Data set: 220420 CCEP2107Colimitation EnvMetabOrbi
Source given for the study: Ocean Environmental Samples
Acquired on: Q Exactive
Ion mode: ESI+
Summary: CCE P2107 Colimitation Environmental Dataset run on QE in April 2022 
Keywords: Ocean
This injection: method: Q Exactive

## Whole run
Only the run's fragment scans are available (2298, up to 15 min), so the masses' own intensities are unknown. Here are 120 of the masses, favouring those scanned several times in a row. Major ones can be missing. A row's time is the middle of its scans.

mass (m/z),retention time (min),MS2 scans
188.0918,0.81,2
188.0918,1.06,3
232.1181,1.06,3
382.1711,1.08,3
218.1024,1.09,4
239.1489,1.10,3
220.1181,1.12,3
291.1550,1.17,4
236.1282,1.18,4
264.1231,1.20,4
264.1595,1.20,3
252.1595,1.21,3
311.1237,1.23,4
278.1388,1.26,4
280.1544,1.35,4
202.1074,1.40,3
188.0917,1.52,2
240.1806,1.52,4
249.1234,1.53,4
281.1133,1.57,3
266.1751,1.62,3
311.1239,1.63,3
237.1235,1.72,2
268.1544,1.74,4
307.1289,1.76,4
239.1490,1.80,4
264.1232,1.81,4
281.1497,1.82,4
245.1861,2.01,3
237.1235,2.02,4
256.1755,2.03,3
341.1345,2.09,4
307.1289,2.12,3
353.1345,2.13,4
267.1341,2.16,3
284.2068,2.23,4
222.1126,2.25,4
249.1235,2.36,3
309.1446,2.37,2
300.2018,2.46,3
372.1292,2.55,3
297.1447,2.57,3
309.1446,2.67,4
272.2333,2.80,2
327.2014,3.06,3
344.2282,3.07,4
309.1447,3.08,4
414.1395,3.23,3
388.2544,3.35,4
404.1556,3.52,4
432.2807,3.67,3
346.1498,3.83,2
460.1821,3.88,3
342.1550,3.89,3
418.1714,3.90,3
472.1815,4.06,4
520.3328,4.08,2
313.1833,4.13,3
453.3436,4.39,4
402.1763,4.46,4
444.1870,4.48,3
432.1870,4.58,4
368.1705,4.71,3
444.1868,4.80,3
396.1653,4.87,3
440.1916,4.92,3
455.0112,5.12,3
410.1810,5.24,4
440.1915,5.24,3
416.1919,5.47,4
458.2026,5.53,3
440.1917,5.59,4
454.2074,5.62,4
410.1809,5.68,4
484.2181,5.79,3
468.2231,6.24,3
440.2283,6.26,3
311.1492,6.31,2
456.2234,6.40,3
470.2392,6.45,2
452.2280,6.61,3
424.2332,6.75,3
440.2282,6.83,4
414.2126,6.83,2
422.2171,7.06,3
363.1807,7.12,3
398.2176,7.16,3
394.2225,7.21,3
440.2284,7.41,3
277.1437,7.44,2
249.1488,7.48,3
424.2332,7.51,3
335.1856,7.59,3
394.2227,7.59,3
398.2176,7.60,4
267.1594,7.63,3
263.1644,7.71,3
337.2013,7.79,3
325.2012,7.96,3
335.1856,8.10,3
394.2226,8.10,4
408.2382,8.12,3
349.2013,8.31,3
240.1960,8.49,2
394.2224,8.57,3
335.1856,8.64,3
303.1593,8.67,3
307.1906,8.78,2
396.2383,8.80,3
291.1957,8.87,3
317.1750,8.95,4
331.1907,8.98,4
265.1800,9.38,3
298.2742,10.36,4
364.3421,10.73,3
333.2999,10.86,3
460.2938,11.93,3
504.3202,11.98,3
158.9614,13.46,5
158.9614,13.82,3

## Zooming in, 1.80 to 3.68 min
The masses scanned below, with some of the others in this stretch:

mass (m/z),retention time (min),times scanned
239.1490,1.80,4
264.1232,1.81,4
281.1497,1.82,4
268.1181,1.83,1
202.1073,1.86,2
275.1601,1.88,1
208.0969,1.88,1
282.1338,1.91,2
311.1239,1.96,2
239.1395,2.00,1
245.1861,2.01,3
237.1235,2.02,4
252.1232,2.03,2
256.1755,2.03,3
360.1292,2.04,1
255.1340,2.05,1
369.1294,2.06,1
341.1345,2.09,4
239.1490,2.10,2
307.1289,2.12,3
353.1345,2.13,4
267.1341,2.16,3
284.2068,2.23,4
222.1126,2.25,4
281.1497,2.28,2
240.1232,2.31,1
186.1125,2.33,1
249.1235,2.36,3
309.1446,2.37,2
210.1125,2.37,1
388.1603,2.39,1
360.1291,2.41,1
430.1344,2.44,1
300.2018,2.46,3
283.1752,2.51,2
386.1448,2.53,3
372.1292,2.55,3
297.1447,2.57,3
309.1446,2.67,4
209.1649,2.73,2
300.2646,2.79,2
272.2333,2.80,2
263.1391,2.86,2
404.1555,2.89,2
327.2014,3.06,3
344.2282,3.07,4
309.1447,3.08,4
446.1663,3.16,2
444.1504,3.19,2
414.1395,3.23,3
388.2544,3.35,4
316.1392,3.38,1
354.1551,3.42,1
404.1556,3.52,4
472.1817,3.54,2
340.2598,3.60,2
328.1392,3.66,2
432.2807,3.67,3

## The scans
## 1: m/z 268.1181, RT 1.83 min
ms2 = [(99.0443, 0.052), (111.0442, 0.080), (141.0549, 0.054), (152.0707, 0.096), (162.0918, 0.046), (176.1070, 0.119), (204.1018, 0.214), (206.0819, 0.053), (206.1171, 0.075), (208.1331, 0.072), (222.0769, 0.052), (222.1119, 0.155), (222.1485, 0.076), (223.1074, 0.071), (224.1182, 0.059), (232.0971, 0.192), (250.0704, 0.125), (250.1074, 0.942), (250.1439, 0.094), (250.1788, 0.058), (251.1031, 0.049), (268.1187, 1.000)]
C13H18NO5+; most likely C13H17NO5 as [M+H]+. No structure assigned. Estimated probability 0.91.
Fragment ions:
99.0443 C5H7O2+
111.0442 C6H7O2+
141.0549 C7H9O3+
152.0707 C8H10NO2+
162.0918 C10H12NO+
176.1070 C11H14NO+
204.1018 C12H14NO2+
206.0819 C11H12NO3+
206.1171 C12H16NO2+
222.0769 C11H12NO4+
222.1119 C12H16NO3+
232.0971 C13H14NO3+
250.1074 C13H16NO4+
268.1187 C13H18NO5+ (precursor)

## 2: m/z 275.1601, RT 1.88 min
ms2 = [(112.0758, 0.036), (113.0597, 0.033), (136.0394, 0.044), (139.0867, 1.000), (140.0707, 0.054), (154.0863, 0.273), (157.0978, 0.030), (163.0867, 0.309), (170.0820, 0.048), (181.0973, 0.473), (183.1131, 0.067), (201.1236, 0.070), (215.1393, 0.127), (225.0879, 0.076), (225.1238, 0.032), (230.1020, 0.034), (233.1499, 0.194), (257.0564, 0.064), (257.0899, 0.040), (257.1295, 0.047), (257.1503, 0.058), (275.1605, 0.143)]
The ion is C12H23N2O5+. Estimated probability 0.95.
Fragment ions:
136.0394 C7H6NO2+
139.0867 C7H11N2O+
140.0707 C7H10NO2+
154.0863 C8H12NO2+
163.0867 C9H11N2O+
170.0820 C8H12NO3+
181.0973 C9H13N2O2+
183.1131 C9H15N2O2+
201.1236 C9H17N2O3+
215.1393 C10H19N2O3+
233.1499 C10H21N2O4+
257.1503 C12H21N2O4+
275.1605 C12H23N2O5+ (precursor)

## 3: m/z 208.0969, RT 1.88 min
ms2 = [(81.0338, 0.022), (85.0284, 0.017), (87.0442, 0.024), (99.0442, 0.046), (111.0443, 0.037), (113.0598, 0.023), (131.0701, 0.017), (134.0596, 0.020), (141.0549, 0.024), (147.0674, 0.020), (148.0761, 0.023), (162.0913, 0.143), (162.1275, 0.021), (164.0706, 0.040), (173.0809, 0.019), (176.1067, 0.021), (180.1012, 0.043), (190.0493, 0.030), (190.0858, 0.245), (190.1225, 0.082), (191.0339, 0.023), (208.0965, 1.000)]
C11H14NO3+; most likely C11H13NO3 as [M+H]+. No structure assigned. Estimated probability 0.73.
Fragment ions:
81.0338 C5H5O+
85.0284 C4H5O2+
87.0442 C4H7O2+
99.0442 C5H7O2+
111.0443 C6H7O2+
113.0598 C6H9O2+
131.0701 C6H11O3+
134.0596 C8H8NO+
141.0549 C7H9O3+
148.0761 C9H10NO+
162.0913 C10H12NO+
164.0706 C9H10NO2+
180.1012 C10H14NO2+
190.0858 C11H12NO2+
208.0965 C11H14NO3+ (precursor)

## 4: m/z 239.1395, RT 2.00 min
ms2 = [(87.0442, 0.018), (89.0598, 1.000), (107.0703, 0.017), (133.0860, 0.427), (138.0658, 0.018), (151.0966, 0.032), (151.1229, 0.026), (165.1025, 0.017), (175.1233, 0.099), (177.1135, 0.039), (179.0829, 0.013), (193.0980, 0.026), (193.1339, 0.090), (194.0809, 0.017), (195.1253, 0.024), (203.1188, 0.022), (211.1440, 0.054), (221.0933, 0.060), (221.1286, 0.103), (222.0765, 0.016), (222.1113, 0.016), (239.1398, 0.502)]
The ion is C12H19N2O3+. Estimated probability 0.98.
Fragment ions:
175.1233 C11H15N2+
193.1339 C11H17N2O+
211.1440 C11H19N2O2+
221.1286 C12H17N2O2+
239.1398 C12H19N2O3+ (precursor)

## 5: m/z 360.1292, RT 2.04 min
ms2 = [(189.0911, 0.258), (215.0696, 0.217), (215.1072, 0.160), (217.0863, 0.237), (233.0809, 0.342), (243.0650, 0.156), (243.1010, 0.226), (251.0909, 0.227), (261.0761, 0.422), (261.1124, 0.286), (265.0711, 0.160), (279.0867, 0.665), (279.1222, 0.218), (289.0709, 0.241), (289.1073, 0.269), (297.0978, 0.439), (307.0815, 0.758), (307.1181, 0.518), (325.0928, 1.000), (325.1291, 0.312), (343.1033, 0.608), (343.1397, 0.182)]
The ion is C15H22NO9+. Estimated probability 0.99.
Fragment ions:
189.0911 C12H13O2+
215.0696 C13H11O3+
215.1072 C14H15O2+
217.0863 C13H13O3+
233.0809 C13H13O4+
243.0650 C14H11O4+
251.0909 C13H15O5+
261.0761 C14H13O5+
265.0711 C13H13O6+
279.0867 C14H15O6+
289.0709 C15H13O6+
297.0978 C14H17O7+
307.0815 C15H15O7+
325.0928 C15H17O8+
343.1033 C15H19O9+

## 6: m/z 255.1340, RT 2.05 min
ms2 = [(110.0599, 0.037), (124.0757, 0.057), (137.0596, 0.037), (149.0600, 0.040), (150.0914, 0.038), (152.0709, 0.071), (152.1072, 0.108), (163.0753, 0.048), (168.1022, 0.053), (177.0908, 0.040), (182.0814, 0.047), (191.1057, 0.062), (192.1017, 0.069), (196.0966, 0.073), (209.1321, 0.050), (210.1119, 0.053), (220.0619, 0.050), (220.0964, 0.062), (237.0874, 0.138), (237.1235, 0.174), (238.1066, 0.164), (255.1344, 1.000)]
The ion is C12H19N2O4+. Estimated probability 0.96.
Fragment ions:
110.0599 C6H8NO+
124.0757 C7H10NO+
137.0596 C8H9O2+
149.0600 C9H9O2+
150.0914 C9H12NO+
152.0709 C8H10NO2+
152.1072 C9H14NO+
163.0753 C10H11O2+
168.1022 C9H14NO2+
177.0908 C11H13O2+
182.0814 C9H12NO3+
192.1017 C11H14NO2+
196.0966 C10H14NO3+
210.1119 C11H16NO3+
220.0964 C12H14NO3+
237.1235 C12H17N2O3+
255.1344 C12H19N2O4+ (precursor)

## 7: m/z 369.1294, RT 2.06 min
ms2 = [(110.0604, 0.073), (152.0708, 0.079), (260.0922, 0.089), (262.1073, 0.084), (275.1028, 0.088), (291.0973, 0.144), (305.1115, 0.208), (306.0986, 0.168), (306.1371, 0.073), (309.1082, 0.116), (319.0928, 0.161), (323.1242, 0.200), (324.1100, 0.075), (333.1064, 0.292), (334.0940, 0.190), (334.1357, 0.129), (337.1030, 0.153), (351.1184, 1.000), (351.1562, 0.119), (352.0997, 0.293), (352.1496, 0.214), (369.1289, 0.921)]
The ion is C16H21N2O8+. Estimated probability 0.94.
Fragment ions:
110.0604 C6H8NO+
152.0708 C8H10NO2+
260.0922 C14H14NO4+
262.1073 C14H16NO4+
275.1028 C14H15N2O4+
291.0973 C14H15N2O5+
305.1115 C12H19NO8+•
309.1082 C14H17N2O6+
319.0928 C15H15N2O6+
323.1242 C15H19N2O6+
337.1030 C15H17N2O7+
351.1184 C16H19N2O7+
369.1289 C16H21N2O8+ (precursor)

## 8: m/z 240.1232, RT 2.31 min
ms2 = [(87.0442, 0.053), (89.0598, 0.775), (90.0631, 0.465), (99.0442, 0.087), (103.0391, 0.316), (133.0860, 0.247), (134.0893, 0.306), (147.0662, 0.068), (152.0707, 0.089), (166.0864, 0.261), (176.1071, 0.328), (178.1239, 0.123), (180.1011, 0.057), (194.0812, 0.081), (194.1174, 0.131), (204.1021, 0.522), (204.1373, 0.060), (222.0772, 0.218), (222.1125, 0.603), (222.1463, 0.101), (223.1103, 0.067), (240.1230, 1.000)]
C12H18NO4+; most likely C12H17NO4 as [M+H]+. No structure assigned. Estimated probability 0.98.
Fragment ions:
87.0442 C4H7O2+
89.0598 C4H9O2+
99.0442 C5H7O2+
103.0391 C4H7O3+
147.0662 C6H11O4+
152.0707 C8H10NO2+
166.0864 C9H12NO2+
176.1071 C11H14NO+
194.0812 C10H12NO3+
194.1174 C11H16NO2+
204.1021 C12H14NO2+
222.1125 C12H16NO3+
240.1230 C12H18NO4+ (precursor)

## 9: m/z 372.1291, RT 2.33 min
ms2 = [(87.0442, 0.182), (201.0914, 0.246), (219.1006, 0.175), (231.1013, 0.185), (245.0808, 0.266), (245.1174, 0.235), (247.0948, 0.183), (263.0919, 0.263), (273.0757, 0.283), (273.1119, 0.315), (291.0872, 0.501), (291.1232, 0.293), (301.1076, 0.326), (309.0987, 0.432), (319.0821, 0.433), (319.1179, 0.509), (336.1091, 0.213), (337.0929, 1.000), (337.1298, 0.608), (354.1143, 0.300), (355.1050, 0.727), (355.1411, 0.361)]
The ion is C16H22NO9+. Estimated probability 1.00.
Fragment ions:
87.0442 C4H7O2+
201.0914 C13H13O2+
231.1013 C14H15O3+
245.0808 C14H13O4+
245.1174 C15H17O3+
263.0919 C14H15O5+
273.0757 C15H13O5+
291.0872 C15H15O6+
319.0821 C16H15O7+
336.1091 C16H18NO7+
337.0929 C16H17O8+

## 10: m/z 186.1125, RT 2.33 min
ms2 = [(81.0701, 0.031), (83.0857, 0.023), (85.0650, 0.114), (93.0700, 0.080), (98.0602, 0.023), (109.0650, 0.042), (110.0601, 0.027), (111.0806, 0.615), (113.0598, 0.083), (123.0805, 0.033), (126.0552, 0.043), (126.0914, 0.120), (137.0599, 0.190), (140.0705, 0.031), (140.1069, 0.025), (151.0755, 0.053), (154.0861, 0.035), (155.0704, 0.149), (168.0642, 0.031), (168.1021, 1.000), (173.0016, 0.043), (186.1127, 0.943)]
The ion is C9H16NO3+. Estimated probability 1.00.
Fragment ions:
85.0650 C5H9O+
93.0700 C7H9+
109.0650 C7H9O+
111.0806 C7H11O+
113.0598 C6H9O2+
126.0552 C6H8NO2+
126.0914 C7H12NO+
137.0599 C8H9O2+
151.0755 C9H11O2+
155.0704 C8H11O3+
168.1021 C9H14NO2+
186.1127 C9H16NO3+ (precursor)

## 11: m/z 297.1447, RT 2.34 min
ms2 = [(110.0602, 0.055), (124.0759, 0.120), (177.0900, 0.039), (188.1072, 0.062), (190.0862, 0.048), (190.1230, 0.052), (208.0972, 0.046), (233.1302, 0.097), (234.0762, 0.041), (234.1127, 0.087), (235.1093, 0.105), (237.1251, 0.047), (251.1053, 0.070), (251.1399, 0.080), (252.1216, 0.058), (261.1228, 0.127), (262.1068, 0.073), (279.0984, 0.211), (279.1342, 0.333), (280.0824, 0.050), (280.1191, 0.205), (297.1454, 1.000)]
The ion is C14H21N2O5+. Estimated probability 0.99.
Fragment ions:
110.0602 C6H8NO+
124.0759 C7H10NO+
188.1072 C12H14NO+
190.0862 C11H12NO2+
190.1230 C12H16NO+
208.0972 C11H14NO3+
234.0762 C12H12NO4+
234.1127 C13H16NO3+
251.1399 C13H19N2O3+
261.1228 C14H17N2O3+
262.1068 C14H16NO4+
279.1342 C14H19N2O4+
280.1191 C14H18NO5+
297.1454 C14H21N2O5+ (precursor)

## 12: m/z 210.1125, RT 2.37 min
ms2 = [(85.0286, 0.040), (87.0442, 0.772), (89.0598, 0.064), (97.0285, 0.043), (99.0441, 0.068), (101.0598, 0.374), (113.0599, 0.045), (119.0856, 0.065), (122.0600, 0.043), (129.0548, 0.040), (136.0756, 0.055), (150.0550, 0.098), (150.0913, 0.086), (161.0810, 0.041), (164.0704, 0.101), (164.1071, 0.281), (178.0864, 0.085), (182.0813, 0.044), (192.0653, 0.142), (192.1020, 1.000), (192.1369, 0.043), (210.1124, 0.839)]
C11H16NO3+; most likely C11H15NO3 as [M+H]+. No structure assigned. Estimated probability 0.89.
Fragment ions:
85.0286 C4H5O2+
87.0442 C4H7O2+
97.0285 C5H5O2+
99.0441 C5H7O2+
101.0598 C5H9O2+
113.0599 C6H9O2+
119.0856 C9H11+
122.0600 C7H8NO+
129.0548 C6H9O3+
136.0756 C8H10NO+
150.0550 C8H8NO2+
150.0913 C9H12NO+
164.0704 C9H10NO2+
164.1071 C10H14NO+
178.0864 C10H12NO2+
182.0813 C9H12NO3+
192.1020 C11H14NO2+
210.1124 C11H16NO3+ (precursor)

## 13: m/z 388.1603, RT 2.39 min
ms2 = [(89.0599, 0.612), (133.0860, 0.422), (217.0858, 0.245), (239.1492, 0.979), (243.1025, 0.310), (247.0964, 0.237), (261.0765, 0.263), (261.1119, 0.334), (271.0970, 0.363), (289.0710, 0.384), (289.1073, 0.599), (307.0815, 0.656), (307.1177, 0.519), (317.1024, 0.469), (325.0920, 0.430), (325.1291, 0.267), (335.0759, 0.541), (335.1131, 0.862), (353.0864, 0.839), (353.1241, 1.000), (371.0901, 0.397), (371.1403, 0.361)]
C17H26NO9+; most likely C17H22O9 as [M+NH4]+. No structure assigned. Estimated probability 0.99.
Fragment ions:
89.0599 C4H9O2+
243.1025 C15H15O3+
247.0964 C14H15O4+
261.0765 C14H13O5+
261.1119 C15H17O4+
271.0970 C16H15O4+
289.0710 C15H13O6+
289.1073 C16H17O5+
307.0815 C15H15O7+
307.1177 C16H19O6+
317.1024 C17H17O6+
325.0920 C15H17O8+
325.1291 C16H21O7+
335.1131 C17H19O7+
353.1241 C17H21O8+

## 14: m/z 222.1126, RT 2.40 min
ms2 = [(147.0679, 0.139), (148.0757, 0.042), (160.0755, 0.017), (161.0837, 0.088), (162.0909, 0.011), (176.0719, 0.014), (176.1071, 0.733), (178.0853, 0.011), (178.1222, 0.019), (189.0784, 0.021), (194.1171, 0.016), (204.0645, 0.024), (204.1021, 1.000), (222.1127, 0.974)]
Appears at about the same time as scan 8, and together they fit one molecule, C12H17NO4, as [M+H]+ there and [M+H-H2O]+ here. The ion is then C12H16NO3+.
Fragment ions:
147.0679 C9H9NO+•
148.0757 C9H10NO+
176.1071 C11H14NO+
204.1021 C12H14NO2+
222.1127 C12H16NO3+ (precursor)

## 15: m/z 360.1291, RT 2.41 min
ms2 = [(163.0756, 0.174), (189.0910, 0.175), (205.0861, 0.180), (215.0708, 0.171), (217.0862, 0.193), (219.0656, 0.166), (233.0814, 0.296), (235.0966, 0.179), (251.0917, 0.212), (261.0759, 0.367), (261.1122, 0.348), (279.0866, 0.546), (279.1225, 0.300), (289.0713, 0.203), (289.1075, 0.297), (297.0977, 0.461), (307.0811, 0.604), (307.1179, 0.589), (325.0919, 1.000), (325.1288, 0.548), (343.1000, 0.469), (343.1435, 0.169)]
C15H22NO9+; most likely C15H18O9 as [M+NH4]+. No structure assigned. Estimated probability 0.99.
Fragment ions:
163.0756 C10H11O2+
189.0910 C12H13O2+
205.0861 C12H13O3+
215.0708 C13H11O3+
217.0862 C13H13O3+
219.0656 C12H11O4+
233.0814 C13H13O4+
235.0966 C13H15O4+
251.0917 C13H15O5+
261.0759 C14H13O5+
279.0866 C14H15O6+
289.0713 C15H13O6+
297.0977 C14H17O7+
307.0811 C15H15O7+
325.0919 C15H17O8+

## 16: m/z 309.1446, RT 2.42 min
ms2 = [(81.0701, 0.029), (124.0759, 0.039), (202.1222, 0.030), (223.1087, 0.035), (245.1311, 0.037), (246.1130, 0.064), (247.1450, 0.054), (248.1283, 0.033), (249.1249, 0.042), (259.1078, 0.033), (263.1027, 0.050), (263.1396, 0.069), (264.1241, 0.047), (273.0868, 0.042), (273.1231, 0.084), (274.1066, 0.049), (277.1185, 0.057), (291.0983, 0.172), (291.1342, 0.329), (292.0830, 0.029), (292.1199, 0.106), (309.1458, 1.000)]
The ion is C15H21N2O5+. Estimated probability 0.99.
Fragment ions:
81.0701 C6H9+
124.0759 C7H10NO+
202.1222 C13H16NO+
223.1087 C11H15N2O3+
246.1130 C14H16NO3+
247.1450 C14H19N2O2+
248.1283 C14H18NO3+
259.1078 C14H15N2O3+
263.1027 C13H15N2O4+
263.1396 C14H19N2O3+
264.1241 C14H18NO4+
273.1231 C15H17N2O3+
277.1185 C14H17N2O4+
291.1342 C15H19N2O4+
309.1458 C15H21N2O5+ (precursor)

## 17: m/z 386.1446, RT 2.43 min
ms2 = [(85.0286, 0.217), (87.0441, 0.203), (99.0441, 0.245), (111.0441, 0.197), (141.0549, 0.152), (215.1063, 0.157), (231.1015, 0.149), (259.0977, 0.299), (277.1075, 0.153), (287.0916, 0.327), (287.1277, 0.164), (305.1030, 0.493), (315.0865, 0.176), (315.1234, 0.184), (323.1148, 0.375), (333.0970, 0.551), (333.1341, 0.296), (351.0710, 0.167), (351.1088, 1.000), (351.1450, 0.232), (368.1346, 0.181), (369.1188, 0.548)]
The ion is C17H24NO9+. Estimated probability 1.00.
Fragment ions:
85.0286 C4H5O2+
87.0441 C4H7O2+
99.0441 C5H7O2+
111.0441 C6H7O2+
141.0549 C7H9O3+
215.1063 C14H15O2+
231.1015 C14H15O3+
259.0977 C15H15O4+
277.1075 C15H17O5+
287.0916 C16H15O5+
305.1030 C16H17O6+
315.0865 C17H15O6+
333.0970 C17H17O7+
351.1088 C17H19O8+
368.1346 C17H22NO8+
369.1188 C17H21O9+

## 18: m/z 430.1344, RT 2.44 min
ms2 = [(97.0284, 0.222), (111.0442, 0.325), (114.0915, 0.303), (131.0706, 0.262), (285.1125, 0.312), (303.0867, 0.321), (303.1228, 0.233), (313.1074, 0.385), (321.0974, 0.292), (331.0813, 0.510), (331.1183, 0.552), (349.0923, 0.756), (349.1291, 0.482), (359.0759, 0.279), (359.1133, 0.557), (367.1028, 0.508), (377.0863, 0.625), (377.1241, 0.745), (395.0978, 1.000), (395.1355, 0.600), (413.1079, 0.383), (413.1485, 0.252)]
The ion is C18H24NO11+. Estimated probability 0.98.
Fragment ions:
97.0284 C5H5O2+
111.0442 C6H7O2+
131.0706 C6H11O3+
285.1125 C17H17O4+
303.0867 C16H15O6+
303.1228 C17H19O5+
321.0974 C16H17O7+
331.0813 C17H15O7+
349.0923 C17H17O8+
359.0759 C18H15O8+
367.1028 C17H19O9+
377.0863 C18H17O9+
395.0978 C18H19O10+
413.1079 C18H21O11+

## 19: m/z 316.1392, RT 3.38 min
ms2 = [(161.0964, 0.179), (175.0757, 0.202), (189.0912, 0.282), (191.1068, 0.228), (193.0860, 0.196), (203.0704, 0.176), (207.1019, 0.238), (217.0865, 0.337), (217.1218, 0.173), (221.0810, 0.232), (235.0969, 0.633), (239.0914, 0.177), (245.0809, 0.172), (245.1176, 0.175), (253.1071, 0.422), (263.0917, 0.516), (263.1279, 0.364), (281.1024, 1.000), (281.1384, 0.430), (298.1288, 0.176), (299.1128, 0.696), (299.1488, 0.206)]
The ion is C14H22NO7+. Estimated probability 1.00.
Fragment ions:
161.0964 C11H13O+
175.0757 C11H11O2+
189.0912 C12H13O2+
191.1068 C12H15O2+
193.0860 C11H13O3+
203.0704 C12H11O3+
207.1019 C12H15O3+
217.0865 C13H13O3+
221.0810 C12H13O4+
235.0969 C13H15O4+
239.0914 C12H15O5+
245.0809 C14H13O4+
253.1071 C13H17O5+
263.0917 C14H15O5+
281.1024 C14H17O6+
298.1288 C14H20NO6+
299.1128 C14H19O7+

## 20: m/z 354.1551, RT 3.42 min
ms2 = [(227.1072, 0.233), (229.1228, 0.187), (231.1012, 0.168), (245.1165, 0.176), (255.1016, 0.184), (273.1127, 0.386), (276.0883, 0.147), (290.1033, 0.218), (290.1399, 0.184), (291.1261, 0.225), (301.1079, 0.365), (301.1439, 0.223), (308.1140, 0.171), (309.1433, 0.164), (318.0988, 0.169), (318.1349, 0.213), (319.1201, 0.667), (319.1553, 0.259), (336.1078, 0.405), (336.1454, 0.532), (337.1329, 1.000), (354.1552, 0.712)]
Tentative composition C17H24NO7+. Estimated probability 0.67.
Fragment ions:
227.1072 C15H15O2+
229.1228 C15H17O2+
231.1012 C14H15O3+
245.1165 C15H17O3+
255.1016 C16H15O3+
273.1127 C16H17O4+
290.1033 C15H16NO5+
290.1399 C16H20NO4+
301.1079 C17H17O5+
308.1140 C15H18NO6+
318.1349 C17H20NO5+
336.1454 C17H22NO6+
354.1552 C17H24NO7+ (precursor)

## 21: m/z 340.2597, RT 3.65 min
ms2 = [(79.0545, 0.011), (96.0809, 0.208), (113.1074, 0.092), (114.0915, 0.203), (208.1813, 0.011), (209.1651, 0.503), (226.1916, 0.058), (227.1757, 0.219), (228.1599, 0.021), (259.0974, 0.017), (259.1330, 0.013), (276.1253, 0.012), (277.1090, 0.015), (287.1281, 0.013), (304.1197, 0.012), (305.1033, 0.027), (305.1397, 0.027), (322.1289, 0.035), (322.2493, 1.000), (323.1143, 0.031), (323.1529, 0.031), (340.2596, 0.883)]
The ion is C18H34N3O3+. Estimated probability 0.98.
Fragment ions:
96.0809 C6H10N+
113.1074 C6H13N2+
114.0915 C6H12NO+
209.1651 C12H21N2O+
226.1916 C12H24N3O+
227.1757 C12H23N2O2+
322.2493 C18H32N3O2+
340.2596 C18H34N3O3+ (precursor)

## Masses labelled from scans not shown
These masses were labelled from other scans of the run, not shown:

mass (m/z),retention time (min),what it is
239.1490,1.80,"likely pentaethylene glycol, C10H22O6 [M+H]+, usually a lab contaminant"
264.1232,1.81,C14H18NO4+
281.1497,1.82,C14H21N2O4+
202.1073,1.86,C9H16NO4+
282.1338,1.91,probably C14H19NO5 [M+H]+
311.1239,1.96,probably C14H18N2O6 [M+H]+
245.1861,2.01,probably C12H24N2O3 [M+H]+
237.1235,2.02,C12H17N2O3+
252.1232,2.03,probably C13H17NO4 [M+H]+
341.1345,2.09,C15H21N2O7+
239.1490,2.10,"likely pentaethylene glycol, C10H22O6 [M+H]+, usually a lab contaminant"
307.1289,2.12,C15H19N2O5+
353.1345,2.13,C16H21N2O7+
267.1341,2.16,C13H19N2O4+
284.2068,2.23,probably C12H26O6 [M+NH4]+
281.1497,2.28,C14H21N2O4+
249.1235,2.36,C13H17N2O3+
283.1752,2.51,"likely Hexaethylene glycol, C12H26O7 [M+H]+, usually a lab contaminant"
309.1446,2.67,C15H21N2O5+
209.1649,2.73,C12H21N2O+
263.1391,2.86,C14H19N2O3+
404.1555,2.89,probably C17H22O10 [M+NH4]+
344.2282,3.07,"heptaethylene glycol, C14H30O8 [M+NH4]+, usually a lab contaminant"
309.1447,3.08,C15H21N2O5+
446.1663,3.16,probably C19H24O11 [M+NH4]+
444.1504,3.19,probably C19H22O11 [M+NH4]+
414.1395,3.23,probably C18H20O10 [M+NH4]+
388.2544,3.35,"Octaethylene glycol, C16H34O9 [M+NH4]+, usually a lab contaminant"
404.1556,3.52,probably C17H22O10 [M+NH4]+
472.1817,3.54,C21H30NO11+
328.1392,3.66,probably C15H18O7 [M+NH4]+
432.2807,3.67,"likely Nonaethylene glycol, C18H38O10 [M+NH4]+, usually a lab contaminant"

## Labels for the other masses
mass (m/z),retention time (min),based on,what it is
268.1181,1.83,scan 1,probably C13H17NO5 [M+H]+
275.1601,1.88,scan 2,C12H23N2O5+
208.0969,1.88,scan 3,probably C11H13NO3 [M+H]+
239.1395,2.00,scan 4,C12H19N2O3+
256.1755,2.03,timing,"probably [M+NH4]+ of the molecule that gives 239.1490 (likely pentaethylene glycol), usually a lab contaminant"
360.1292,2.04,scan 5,C15H22NO9+
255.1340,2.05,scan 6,C12H19N2O4+
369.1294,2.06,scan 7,C16H21N2O8+
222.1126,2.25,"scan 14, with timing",probably [M+H-H2O]+ of the molecule that gives 240.1232 (C12H17NO4)
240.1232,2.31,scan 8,probably C12H17NO4 [M+H]+
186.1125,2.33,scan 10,C9H16NO3+
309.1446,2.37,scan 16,C15H21N2O5+
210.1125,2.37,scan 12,probably C11H15NO3 [M+H]+
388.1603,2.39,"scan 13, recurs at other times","probably C17H22O9 [M+NH4]+ (perhaps background, or a peak's tail)"
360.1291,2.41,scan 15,probably C15H18O9 [M+NH4]+
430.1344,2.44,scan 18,C18H24NO11+
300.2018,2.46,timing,"probably [M+NH4]+ of the molecule that gives 283.1752 (likely Hexaethylene glycol), usually a lab contaminant"
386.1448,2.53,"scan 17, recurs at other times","C17H24NO9+ (perhaps background, or a peak's tail)"
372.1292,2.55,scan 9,C16H22NO9+
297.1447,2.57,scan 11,C14H21N2O5+
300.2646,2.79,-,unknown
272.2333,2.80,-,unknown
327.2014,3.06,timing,"probably [M+H]+ of the molecule that gives 344.2282 (heptaethylene glycol), usually a lab contaminant"
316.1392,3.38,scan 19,C14H22NO7+
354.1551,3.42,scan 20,tentatively C17H24NO7+
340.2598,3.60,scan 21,C18H34N3O3+

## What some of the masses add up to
- At 2.10 min, 2 masses probably come from one molecule, likely pentaethylene glycol (C10H22O6), usually a lab contaminant: 239.1490 [M+H]+ and 256.1755 [M+NH4]+.
- At 2.31 min, 2 masses probably come from one molecule, C12H17NO4: 240.1232 [M+H]+ and 222.1126 [M+H-H2O]+.
- At 2.51 min, 2 masses probably come from one molecule, likely Hexaethylene glycol (C12H26O7), usually a lab contaminant: 283.1752 [M+H]+ and 300.2018 [M+NH4]+.
- At 3.07 min, 2 masses probably come from one molecule, heptaethylene glycol (C14H30O8), usually a lab contaminant: 344.2282 [M+NH4]+ and 327.2014 [M+H]+.